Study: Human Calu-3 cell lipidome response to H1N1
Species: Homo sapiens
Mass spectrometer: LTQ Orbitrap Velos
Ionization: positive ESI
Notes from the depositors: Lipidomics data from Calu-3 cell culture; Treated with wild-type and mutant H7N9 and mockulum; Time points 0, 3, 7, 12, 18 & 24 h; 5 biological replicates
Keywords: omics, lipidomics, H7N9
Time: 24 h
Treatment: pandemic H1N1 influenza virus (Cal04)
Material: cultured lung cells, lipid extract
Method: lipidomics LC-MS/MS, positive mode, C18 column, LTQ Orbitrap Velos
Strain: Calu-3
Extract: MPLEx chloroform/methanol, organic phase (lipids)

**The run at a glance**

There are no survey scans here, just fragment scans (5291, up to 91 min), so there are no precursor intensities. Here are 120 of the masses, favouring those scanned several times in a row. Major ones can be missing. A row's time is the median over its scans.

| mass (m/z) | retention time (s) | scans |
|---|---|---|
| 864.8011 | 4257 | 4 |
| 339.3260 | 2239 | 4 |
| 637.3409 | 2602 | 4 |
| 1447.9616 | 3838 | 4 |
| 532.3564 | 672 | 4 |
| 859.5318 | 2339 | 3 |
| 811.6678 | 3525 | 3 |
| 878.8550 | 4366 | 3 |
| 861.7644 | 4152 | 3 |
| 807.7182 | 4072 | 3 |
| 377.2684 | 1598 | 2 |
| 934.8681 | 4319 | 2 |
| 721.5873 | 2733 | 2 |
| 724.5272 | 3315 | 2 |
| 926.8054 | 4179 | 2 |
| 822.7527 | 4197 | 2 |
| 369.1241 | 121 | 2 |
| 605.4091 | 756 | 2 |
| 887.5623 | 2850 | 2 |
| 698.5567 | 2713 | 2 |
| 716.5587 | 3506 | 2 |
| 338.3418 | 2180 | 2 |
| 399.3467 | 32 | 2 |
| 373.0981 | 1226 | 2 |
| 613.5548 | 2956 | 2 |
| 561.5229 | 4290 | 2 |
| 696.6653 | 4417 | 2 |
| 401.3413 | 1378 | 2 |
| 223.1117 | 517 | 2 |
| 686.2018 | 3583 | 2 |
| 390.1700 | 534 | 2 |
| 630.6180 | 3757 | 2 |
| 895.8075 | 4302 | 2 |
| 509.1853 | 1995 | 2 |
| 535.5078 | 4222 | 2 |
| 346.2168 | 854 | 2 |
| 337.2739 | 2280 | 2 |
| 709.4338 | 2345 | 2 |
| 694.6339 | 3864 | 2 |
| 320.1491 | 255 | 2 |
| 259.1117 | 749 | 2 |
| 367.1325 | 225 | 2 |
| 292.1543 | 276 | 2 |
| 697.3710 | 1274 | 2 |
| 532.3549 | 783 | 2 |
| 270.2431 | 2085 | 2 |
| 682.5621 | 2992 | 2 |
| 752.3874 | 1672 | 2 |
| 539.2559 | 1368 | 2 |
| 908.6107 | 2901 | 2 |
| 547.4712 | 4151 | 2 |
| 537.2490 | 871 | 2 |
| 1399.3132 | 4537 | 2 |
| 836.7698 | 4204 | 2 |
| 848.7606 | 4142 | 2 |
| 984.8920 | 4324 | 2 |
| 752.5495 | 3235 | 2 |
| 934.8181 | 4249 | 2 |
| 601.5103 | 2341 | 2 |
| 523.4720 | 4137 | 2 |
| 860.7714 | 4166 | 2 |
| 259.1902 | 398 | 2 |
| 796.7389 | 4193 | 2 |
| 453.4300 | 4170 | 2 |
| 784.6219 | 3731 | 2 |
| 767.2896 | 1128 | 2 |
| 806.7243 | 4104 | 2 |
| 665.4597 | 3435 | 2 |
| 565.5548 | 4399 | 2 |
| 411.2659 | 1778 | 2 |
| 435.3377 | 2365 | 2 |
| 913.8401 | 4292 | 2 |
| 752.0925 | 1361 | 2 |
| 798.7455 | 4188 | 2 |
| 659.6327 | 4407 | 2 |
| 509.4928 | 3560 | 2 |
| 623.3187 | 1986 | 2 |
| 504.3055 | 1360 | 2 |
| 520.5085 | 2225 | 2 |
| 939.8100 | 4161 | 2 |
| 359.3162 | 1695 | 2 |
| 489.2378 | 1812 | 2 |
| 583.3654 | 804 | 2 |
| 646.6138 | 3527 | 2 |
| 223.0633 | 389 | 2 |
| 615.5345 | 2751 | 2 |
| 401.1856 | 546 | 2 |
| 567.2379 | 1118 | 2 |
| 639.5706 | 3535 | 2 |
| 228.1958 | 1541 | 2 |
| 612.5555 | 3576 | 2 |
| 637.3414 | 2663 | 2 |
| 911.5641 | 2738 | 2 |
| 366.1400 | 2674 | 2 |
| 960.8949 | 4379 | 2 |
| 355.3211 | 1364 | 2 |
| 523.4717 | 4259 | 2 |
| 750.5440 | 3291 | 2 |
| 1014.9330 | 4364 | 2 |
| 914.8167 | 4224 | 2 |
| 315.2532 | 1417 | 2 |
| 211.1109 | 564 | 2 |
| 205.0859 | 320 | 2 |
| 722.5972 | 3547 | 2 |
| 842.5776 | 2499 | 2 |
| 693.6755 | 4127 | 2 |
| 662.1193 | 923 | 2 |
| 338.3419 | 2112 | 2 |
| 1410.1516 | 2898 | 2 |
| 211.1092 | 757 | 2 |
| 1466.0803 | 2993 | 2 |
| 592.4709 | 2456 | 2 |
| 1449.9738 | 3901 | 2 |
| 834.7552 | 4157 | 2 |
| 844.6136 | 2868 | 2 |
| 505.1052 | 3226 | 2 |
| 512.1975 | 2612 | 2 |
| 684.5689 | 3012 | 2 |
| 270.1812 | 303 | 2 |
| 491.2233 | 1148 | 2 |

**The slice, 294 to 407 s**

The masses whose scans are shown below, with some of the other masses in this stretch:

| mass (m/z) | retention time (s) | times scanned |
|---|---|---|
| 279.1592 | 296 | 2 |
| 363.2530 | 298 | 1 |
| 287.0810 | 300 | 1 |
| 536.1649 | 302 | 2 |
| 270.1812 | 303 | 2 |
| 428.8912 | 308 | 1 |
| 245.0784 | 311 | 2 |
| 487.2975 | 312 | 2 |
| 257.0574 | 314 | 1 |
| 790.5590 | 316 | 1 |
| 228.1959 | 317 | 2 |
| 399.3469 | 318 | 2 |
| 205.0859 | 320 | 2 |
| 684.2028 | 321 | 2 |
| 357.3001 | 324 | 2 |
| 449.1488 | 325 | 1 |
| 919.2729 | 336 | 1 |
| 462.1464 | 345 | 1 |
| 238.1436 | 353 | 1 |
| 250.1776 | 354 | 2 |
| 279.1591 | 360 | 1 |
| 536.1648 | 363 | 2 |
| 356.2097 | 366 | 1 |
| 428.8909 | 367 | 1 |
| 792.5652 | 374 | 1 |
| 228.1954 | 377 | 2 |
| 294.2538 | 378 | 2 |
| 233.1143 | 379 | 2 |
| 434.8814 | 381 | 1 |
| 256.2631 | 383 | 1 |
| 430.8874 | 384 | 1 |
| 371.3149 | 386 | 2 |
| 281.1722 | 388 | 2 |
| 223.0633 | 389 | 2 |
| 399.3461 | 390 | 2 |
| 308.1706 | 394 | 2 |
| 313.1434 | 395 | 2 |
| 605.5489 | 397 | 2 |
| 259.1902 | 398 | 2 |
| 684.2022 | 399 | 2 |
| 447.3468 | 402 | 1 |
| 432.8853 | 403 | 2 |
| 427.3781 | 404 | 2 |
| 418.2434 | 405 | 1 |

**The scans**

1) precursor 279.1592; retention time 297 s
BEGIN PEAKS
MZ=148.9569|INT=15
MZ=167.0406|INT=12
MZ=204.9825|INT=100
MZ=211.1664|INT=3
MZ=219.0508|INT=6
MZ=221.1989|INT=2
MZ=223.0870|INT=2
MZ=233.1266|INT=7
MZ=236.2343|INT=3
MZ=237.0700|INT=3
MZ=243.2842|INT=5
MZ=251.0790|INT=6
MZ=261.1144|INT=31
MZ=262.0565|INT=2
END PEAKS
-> Composition C16H23O4+; not identified further. A better scan would help confirm this. Some main peaks are unassigned, so the spectrum may be mixed.

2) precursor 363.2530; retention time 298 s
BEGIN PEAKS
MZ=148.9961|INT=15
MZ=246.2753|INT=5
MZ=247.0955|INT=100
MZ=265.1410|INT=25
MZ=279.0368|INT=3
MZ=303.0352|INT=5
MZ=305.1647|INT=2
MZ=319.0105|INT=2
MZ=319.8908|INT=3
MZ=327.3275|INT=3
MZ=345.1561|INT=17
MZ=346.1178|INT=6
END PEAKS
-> Ion formula probably C22H35O4+. A better scan would help confirm this. Some main peaks are unassigned, so the spectrum may be mixed.

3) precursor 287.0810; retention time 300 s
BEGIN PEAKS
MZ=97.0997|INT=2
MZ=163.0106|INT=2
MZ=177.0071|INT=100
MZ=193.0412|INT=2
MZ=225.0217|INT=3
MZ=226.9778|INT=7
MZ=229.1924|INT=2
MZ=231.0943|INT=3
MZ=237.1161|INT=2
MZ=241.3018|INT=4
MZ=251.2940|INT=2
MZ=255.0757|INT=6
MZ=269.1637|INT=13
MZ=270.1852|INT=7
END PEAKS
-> Ion formula probably C9H21O6P2+. A better scan would help confirm this. (p = 0.70).
Fragment ions:
  m/z 177.0071 C2H11O5P2+ loss of C7H10O
Structure candidates for C9H20O6P2 [M+H]+, most likely first:
  CCC1(COP(C)(=O)OC)COP(C)(=O)OC1: 25%
  other: 75%

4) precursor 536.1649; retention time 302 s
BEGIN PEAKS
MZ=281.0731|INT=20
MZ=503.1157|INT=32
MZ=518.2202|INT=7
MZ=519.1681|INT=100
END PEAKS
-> Reads as siloxane background ion. A better scan would help confirm this. (p = 0.93)

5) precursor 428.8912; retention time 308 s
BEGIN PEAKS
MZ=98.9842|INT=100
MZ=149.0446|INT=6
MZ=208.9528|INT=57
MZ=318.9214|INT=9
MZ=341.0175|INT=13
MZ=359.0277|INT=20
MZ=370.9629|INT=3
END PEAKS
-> Likely Tris(1,3-dichloro-2-propyl) phosphate, O=P(OC(CCl)CCl)(OC(CCl)CCl)OC(CCl)CCl or a close isomer (C9H15Cl6O4P, [M+H]+). (p = 0.77). Likely class: Organic phosphoric acids and derivatives.
Fragment ions:
  m/z 208.9528 C3H8Cl2O4P+
Structure candidates for C9H15Cl6O4P [M+H]+, most likely first:
  Tris(1,3-dichloro-2-propyl) phosphate, O=P(OC(CCl)CCl)(OC(CCl)CCl)OC(CCl)CCl: 40%
  other: 60%

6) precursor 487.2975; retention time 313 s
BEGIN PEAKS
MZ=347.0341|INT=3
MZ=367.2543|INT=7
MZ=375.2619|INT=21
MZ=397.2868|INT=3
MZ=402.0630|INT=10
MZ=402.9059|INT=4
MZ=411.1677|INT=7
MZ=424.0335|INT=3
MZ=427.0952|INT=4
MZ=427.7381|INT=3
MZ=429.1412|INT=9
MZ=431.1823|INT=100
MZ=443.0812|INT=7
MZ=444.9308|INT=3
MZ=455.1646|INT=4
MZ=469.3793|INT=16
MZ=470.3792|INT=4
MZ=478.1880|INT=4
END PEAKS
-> Composition C29H44O4P+; not identified further. A better scan would help confirm this. Some main peaks are unassigned, so the spectrum may be mixed.

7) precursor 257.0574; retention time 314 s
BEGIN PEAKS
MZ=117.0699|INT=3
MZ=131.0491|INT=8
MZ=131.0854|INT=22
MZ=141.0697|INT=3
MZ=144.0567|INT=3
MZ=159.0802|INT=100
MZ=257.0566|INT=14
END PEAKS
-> Mass differences fit H3PO4 to 159.0802. Ranked ion formulas (unconfirmed): C11H14O5P+ 0.61; C12H14ClO4+ 0.31. Top candidate: [M+H]+ of C11H13O5P. Assuming C11H14O5P+: assigned ions: 159.0802 C11H11O+, 131.0854 C10H11+, 131.0491 C9H7O+. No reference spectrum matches.

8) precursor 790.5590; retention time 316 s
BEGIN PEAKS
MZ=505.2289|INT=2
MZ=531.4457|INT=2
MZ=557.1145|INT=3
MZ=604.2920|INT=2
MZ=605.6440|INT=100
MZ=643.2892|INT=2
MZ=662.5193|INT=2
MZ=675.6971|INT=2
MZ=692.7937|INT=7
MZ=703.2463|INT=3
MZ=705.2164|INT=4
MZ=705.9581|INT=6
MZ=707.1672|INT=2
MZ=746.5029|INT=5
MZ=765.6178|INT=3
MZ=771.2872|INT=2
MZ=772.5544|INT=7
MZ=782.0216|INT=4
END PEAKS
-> Ion formula probably C42H81NO10P+. Some main peaks are unassigned, so the spectrum may be mixed.

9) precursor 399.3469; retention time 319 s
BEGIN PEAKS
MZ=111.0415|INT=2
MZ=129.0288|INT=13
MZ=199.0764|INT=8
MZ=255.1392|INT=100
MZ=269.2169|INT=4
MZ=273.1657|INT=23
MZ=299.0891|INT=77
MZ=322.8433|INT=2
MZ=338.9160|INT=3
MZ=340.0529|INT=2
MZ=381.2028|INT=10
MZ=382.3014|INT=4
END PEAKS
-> Composition C24H47O4+; not identified further. A better scan would help confirm this. Some main peaks are unassigned, so the spectrum may be mixed.

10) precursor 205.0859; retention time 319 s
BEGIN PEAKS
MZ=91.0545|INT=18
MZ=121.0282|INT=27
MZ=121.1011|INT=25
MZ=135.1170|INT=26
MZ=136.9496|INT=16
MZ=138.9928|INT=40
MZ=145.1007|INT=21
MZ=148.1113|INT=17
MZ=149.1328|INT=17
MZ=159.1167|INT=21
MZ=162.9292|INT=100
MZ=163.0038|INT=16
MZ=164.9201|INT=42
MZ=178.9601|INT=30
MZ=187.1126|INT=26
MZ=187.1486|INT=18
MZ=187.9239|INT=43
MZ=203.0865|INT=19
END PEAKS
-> Composition C12H13O3+; not identified further. A better scan would help confirm this.

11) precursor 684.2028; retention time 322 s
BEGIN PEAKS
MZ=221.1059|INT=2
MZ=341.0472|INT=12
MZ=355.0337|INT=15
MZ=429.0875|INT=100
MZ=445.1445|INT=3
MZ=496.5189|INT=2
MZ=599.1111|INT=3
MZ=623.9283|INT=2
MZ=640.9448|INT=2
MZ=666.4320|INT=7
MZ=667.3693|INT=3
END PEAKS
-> Reads as siloxane background ion. A better scan would help confirm this. (p = 0.93)

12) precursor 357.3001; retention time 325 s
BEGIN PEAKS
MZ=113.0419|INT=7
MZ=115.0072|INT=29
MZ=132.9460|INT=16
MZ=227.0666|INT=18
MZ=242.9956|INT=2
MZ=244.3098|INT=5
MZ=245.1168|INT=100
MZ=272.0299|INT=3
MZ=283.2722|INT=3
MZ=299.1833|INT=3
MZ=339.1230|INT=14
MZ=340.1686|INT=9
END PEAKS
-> Composition C21H41O4+; not identified further. A better scan would help confirm this. Some main peaks are unassigned, so the spectrum may be mixed.

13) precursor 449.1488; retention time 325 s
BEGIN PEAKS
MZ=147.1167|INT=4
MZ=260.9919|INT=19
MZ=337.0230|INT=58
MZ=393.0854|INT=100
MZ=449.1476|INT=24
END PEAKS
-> Ion formula probably C19H31O8P2+. A better scan would help confirm this. (p = 0.71).
Fragment ions:
  m/z 260.9919 C5H11O8P2+ loss of C14H20
  m/z 337.0230 C11H15O8P2+ loss of C8H16
  m/z 393.0854 C15H23O8P2+ loss of C4H8
  m/z 449.1476 precursor
Structure candidates for C19H30O8P2 [M+H]+, most likely first:
  CC(C)(C)c1ccc(OP2(=O)OCC3(COP(=O)(O)OC3)CO2)c(C(C)(C)C)c1: 32%
  other: 68%

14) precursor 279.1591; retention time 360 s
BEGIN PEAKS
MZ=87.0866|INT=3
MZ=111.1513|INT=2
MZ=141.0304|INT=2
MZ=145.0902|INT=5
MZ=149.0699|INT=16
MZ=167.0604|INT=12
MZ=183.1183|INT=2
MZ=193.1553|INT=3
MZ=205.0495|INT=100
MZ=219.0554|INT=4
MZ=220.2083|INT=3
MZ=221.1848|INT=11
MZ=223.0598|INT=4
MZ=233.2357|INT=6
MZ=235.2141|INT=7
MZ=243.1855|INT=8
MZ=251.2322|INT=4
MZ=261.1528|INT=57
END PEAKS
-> Ion formula probably C16H23O4+. Some main peaks are unassigned, so the spectrum may be mixed.

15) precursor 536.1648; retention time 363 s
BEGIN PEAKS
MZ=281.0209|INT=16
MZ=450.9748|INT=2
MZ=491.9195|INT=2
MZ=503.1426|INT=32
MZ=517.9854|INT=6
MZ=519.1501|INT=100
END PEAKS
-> Reads as siloxane background ion. A better scan would help confirm this. (p = 0.93)

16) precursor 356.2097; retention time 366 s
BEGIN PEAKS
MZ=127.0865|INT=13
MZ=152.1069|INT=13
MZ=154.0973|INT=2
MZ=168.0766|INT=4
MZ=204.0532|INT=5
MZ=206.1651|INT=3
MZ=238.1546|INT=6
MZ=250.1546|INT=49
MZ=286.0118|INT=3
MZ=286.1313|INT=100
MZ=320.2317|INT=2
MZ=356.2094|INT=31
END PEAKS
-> Small ions: 152.1069 C9H14NO+, 127.0865 C6H11N2O+. No formula scored well. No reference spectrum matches.

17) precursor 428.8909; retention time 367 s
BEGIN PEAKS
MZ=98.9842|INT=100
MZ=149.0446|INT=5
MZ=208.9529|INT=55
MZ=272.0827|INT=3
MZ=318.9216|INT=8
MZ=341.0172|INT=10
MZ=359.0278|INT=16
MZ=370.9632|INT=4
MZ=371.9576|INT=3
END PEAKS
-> Likely Tris(1,3-dichloro-2-propyl) phosphate, O=P(OC(CCl)CCl)(OC(CCl)CCl)OC(CCl)CCl or a close isomer (C9H15Cl6O4P, [M+H]+). (p = 0.77). Likely class: Organic phosphoric acids and derivatives.
Fragment ions:
  m/z 208.9529 C3H8Cl2O4P+
Structure candidates for C9H15Cl6O4P [M+H]+, most likely first:
  Tris(1,3-dichloro-2-propyl) phosphate, O=P(OC(CCl)CCl)(OC(CCl)CCl)OC(CCl)CCl: 40%
  other: 60%

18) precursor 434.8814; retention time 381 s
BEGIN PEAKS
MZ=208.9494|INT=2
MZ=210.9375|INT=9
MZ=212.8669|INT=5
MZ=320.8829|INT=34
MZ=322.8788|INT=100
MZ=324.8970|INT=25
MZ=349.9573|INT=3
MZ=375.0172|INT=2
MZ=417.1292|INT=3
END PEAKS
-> Reads as inorganic or metal-containing ion. A better scan would help confirm this. (p = 0.78)

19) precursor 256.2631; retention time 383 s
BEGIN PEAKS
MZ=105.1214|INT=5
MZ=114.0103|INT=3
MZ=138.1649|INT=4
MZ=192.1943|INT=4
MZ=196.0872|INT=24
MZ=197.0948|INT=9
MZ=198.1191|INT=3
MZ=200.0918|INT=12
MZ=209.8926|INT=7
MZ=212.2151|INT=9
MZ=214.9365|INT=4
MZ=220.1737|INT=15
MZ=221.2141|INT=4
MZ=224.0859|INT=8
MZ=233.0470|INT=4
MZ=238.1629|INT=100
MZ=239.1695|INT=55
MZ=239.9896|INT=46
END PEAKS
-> Ion formula probably C16H34NO+. Some main peaks are unassigned, so the spectrum may be mixed.

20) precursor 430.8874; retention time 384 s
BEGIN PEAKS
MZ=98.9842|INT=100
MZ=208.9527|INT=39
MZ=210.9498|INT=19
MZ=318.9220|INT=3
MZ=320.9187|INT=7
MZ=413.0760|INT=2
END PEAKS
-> Reads as inorganic or metal-containing ion. (p = 0.80)

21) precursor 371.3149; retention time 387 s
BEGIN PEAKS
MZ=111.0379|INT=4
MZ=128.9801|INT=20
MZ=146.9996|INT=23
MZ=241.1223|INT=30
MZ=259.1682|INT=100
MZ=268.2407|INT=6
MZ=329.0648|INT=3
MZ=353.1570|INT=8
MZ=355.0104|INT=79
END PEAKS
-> Composition C22H43O4+; not identified further. A better scan would help confirm this. Some main peaks are unassigned, so the spectrum may be mixed.

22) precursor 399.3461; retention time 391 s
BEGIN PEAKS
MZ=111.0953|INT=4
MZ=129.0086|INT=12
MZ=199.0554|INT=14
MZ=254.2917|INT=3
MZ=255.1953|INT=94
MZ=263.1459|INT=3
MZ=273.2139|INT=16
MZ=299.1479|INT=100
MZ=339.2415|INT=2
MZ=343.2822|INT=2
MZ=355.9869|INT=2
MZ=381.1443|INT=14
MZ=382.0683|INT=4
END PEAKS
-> Ion formula probably C24H47O4+. Some main peaks are unassigned, so the spectrum may be mixed.

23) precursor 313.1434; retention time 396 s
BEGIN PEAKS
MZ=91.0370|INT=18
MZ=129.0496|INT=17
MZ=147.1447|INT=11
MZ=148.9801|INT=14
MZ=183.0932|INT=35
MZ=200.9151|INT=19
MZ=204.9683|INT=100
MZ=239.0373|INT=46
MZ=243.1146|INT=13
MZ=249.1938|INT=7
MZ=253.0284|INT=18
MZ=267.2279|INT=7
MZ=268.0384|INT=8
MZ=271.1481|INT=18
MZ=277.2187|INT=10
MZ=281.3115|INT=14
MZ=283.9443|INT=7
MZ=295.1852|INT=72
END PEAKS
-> Composition C19H21O4+; not identified further. A better scan would help confirm this. Some main peaks are unassigned, so the spectrum may be mixed.

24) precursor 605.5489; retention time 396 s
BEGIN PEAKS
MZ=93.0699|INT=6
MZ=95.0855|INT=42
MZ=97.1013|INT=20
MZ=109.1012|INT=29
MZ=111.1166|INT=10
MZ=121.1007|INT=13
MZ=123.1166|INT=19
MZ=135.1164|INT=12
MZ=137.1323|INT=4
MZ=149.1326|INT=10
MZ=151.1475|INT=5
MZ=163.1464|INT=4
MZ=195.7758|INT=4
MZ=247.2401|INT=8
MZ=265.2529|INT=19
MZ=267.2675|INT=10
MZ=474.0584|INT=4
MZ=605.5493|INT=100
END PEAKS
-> Likely formula C39H74O5 ([M+H-H2O]+, ion C39H73O4+). (p = 0.92). Likely class: Glycerolipids.
Fragment ions:
  m/z 93.0699 C7H9+
  m/z 95.0855 C7H11+
  m/z 97.1013 C7H13+
  m/z 109.1012 C8H13+
  m/z 111.1166 C8H15+
  m/z 121.1007 C9H13+
  m/z 123.1166 C9H15+
  m/z 135.1164 C10H15+
  m/z 137.1323 C10H17+
  m/z 149.1326 C11H17+
  m/z 151.1475 C11H19+
  m/z 265.2529 C18H33O+
  m/z 267.2675 C18H35O+
  m/z 605.5493 precursor

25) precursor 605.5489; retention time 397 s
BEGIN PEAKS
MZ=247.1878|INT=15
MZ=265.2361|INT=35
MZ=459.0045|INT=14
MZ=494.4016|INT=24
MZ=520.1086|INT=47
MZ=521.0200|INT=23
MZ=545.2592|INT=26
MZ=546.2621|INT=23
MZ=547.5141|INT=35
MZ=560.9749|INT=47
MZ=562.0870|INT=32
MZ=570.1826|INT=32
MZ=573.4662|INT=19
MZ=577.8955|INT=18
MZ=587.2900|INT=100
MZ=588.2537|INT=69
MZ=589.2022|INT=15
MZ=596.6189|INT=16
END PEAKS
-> Composition C39H73O4+; not identified further. A better scan would help confirm this. Some main peaks are unassigned, so the spectrum may be mixed.

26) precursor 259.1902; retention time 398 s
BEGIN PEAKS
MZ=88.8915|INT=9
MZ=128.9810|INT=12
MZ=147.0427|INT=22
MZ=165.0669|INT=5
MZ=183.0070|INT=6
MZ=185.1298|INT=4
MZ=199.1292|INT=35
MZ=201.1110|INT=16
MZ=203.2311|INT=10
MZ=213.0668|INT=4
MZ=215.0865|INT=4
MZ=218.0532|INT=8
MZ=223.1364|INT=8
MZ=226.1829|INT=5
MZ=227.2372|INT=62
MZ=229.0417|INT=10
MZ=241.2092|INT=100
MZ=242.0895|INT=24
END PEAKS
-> Ion formula probably C14H27O4+. A better scan would help confirm this. Some main peaks are unassigned, so the spectrum may be mixed.

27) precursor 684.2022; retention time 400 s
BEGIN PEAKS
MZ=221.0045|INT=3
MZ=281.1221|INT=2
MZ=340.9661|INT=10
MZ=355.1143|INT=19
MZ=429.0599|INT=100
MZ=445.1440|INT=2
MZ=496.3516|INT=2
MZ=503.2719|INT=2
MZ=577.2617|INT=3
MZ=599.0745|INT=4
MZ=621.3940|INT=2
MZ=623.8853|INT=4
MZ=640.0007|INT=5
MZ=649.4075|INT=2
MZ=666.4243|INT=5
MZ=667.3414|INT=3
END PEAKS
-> Reads as siloxane background ion. A better scan would help confirm this. (p = 0.93)

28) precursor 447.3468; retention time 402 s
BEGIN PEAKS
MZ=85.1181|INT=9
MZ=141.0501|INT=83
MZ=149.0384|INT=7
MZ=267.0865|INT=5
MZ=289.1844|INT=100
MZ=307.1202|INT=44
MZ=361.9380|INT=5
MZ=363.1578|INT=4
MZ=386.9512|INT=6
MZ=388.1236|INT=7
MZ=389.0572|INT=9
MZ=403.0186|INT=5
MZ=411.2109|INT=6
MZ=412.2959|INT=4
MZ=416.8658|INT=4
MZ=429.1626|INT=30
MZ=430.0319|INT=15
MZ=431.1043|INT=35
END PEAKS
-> Ion formula probably C28H47O4+. Some main peaks are unassigned, so the spectrum may be mixed.

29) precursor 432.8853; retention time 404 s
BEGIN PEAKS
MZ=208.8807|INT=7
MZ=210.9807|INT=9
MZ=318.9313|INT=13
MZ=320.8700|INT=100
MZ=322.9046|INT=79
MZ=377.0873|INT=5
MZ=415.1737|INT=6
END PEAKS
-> Reads as inorganic or metal-containing ion. (p = 0.65)

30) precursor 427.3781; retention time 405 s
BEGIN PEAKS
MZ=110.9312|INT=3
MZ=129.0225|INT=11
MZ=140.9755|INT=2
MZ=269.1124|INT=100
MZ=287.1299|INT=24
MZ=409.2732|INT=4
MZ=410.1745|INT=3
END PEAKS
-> Composition C26H51O4+; not identified further. A better scan would help confirm this. Some main peaks are unassigned, so the spectrum may be mixed.

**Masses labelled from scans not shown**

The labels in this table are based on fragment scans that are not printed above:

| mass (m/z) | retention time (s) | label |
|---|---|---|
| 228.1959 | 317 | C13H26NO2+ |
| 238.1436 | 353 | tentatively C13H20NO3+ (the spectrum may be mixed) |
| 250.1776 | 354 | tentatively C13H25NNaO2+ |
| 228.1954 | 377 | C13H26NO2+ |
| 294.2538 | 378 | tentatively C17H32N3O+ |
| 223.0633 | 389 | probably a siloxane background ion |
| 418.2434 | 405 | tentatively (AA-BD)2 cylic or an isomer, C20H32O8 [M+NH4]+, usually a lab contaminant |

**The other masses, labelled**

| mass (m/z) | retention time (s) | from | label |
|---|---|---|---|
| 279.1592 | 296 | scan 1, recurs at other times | probably C16H23O4+ (the spectrum may be mixed) (perhaps background, or a peak's tail) |
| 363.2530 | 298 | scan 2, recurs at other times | tentatively C22H35O4+ (the spectrum may be mixed) (perhaps background, or a peak's tail) |
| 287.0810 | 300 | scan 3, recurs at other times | tentatively C9H21O6P2+ (perhaps background, or a peak's tail) |
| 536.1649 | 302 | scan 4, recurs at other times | probably a siloxane background ion (perhaps background, or a peak's tail) |
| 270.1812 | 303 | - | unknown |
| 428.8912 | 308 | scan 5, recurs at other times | likely Tris(1,3-dichloro-2-propyl) phosphate or an isomer, C9H15Cl6O4P [M+H]+, usually a lab contaminant (perhaps background, or a peak's tail) |
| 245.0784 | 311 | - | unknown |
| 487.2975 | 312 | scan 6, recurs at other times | probably C29H44O4P+ (the spectrum may be mixed) (perhaps background, or a peak's tail) |
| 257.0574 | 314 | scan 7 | unknown |
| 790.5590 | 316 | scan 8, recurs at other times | tentatively C42H81NO10P+ (the spectrum may be mixed) (perhaps background, or a peak's tail) |
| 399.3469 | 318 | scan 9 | probably C24H47O4+ (the spectrum may be mixed) |
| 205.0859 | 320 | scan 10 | probably C12H13O3+ |
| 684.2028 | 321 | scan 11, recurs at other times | probably a siloxane background ion (perhaps background, or a peak's tail) |
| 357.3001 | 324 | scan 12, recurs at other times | probably C21H41O4+ (the spectrum may be mixed) (perhaps background, or a peak's tail) |
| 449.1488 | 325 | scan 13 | tentatively C19H31O8P2+ |
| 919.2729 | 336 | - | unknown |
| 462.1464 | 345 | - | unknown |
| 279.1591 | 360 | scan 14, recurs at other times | tentatively C16H23O4+ (the spectrum may be mixed) (perhaps background, or a peak's tail) |
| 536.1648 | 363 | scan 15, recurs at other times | probably a siloxane background ion (perhaps background, or a peak's tail) |
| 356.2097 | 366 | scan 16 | unknown |
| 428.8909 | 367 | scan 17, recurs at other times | likely Tris(1,3-dichloro-2-propyl) phosphate or an isomer, C9H15Cl6O4P [M+H]+, usually a lab contaminant (perhaps background, or a peak's tail) |
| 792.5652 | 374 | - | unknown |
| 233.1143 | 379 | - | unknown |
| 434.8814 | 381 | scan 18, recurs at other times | probably an inorganic or metal-containing ion (perhaps background, or a peak's tail) |
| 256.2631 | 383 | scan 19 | tentatively C16H34NO+ (the spectrum may be mixed) |
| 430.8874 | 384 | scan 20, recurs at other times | probably an inorganic or metal-containing ion (perhaps background, or a peak's tail) |
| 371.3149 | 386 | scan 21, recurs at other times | probably C22H43O4+ (the spectrum may be mixed) (perhaps background, or a peak's tail) |
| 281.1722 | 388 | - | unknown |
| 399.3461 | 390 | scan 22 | tentatively C24H47O4+ (the spectrum may be mixed) |
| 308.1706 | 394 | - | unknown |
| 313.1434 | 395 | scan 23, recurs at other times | probably C19H21O4+ (the spectrum may be mixed) (perhaps background, or a peak's tail) |
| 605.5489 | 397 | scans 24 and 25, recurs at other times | probably C39H74O5 [M+H-H2O]+ (perhaps background, or a peak's tail) |
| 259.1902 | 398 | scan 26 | tentatively C14H27O4+ (the spectrum may be mixed) |
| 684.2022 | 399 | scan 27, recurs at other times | probably a siloxane background ion (perhaps background, or a peak's tail) |
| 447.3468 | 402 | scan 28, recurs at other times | tentatively C28H47O4+ (the spectrum may be mixed) (perhaps background, or a peak's tail) |
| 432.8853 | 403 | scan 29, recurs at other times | probably an inorganic or metal-containing ion (perhaps background, or a peak's tail) |
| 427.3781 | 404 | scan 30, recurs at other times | probably C26H51O4+ (the spectrum may be mixed) (perhaps background, or a peak's tail) |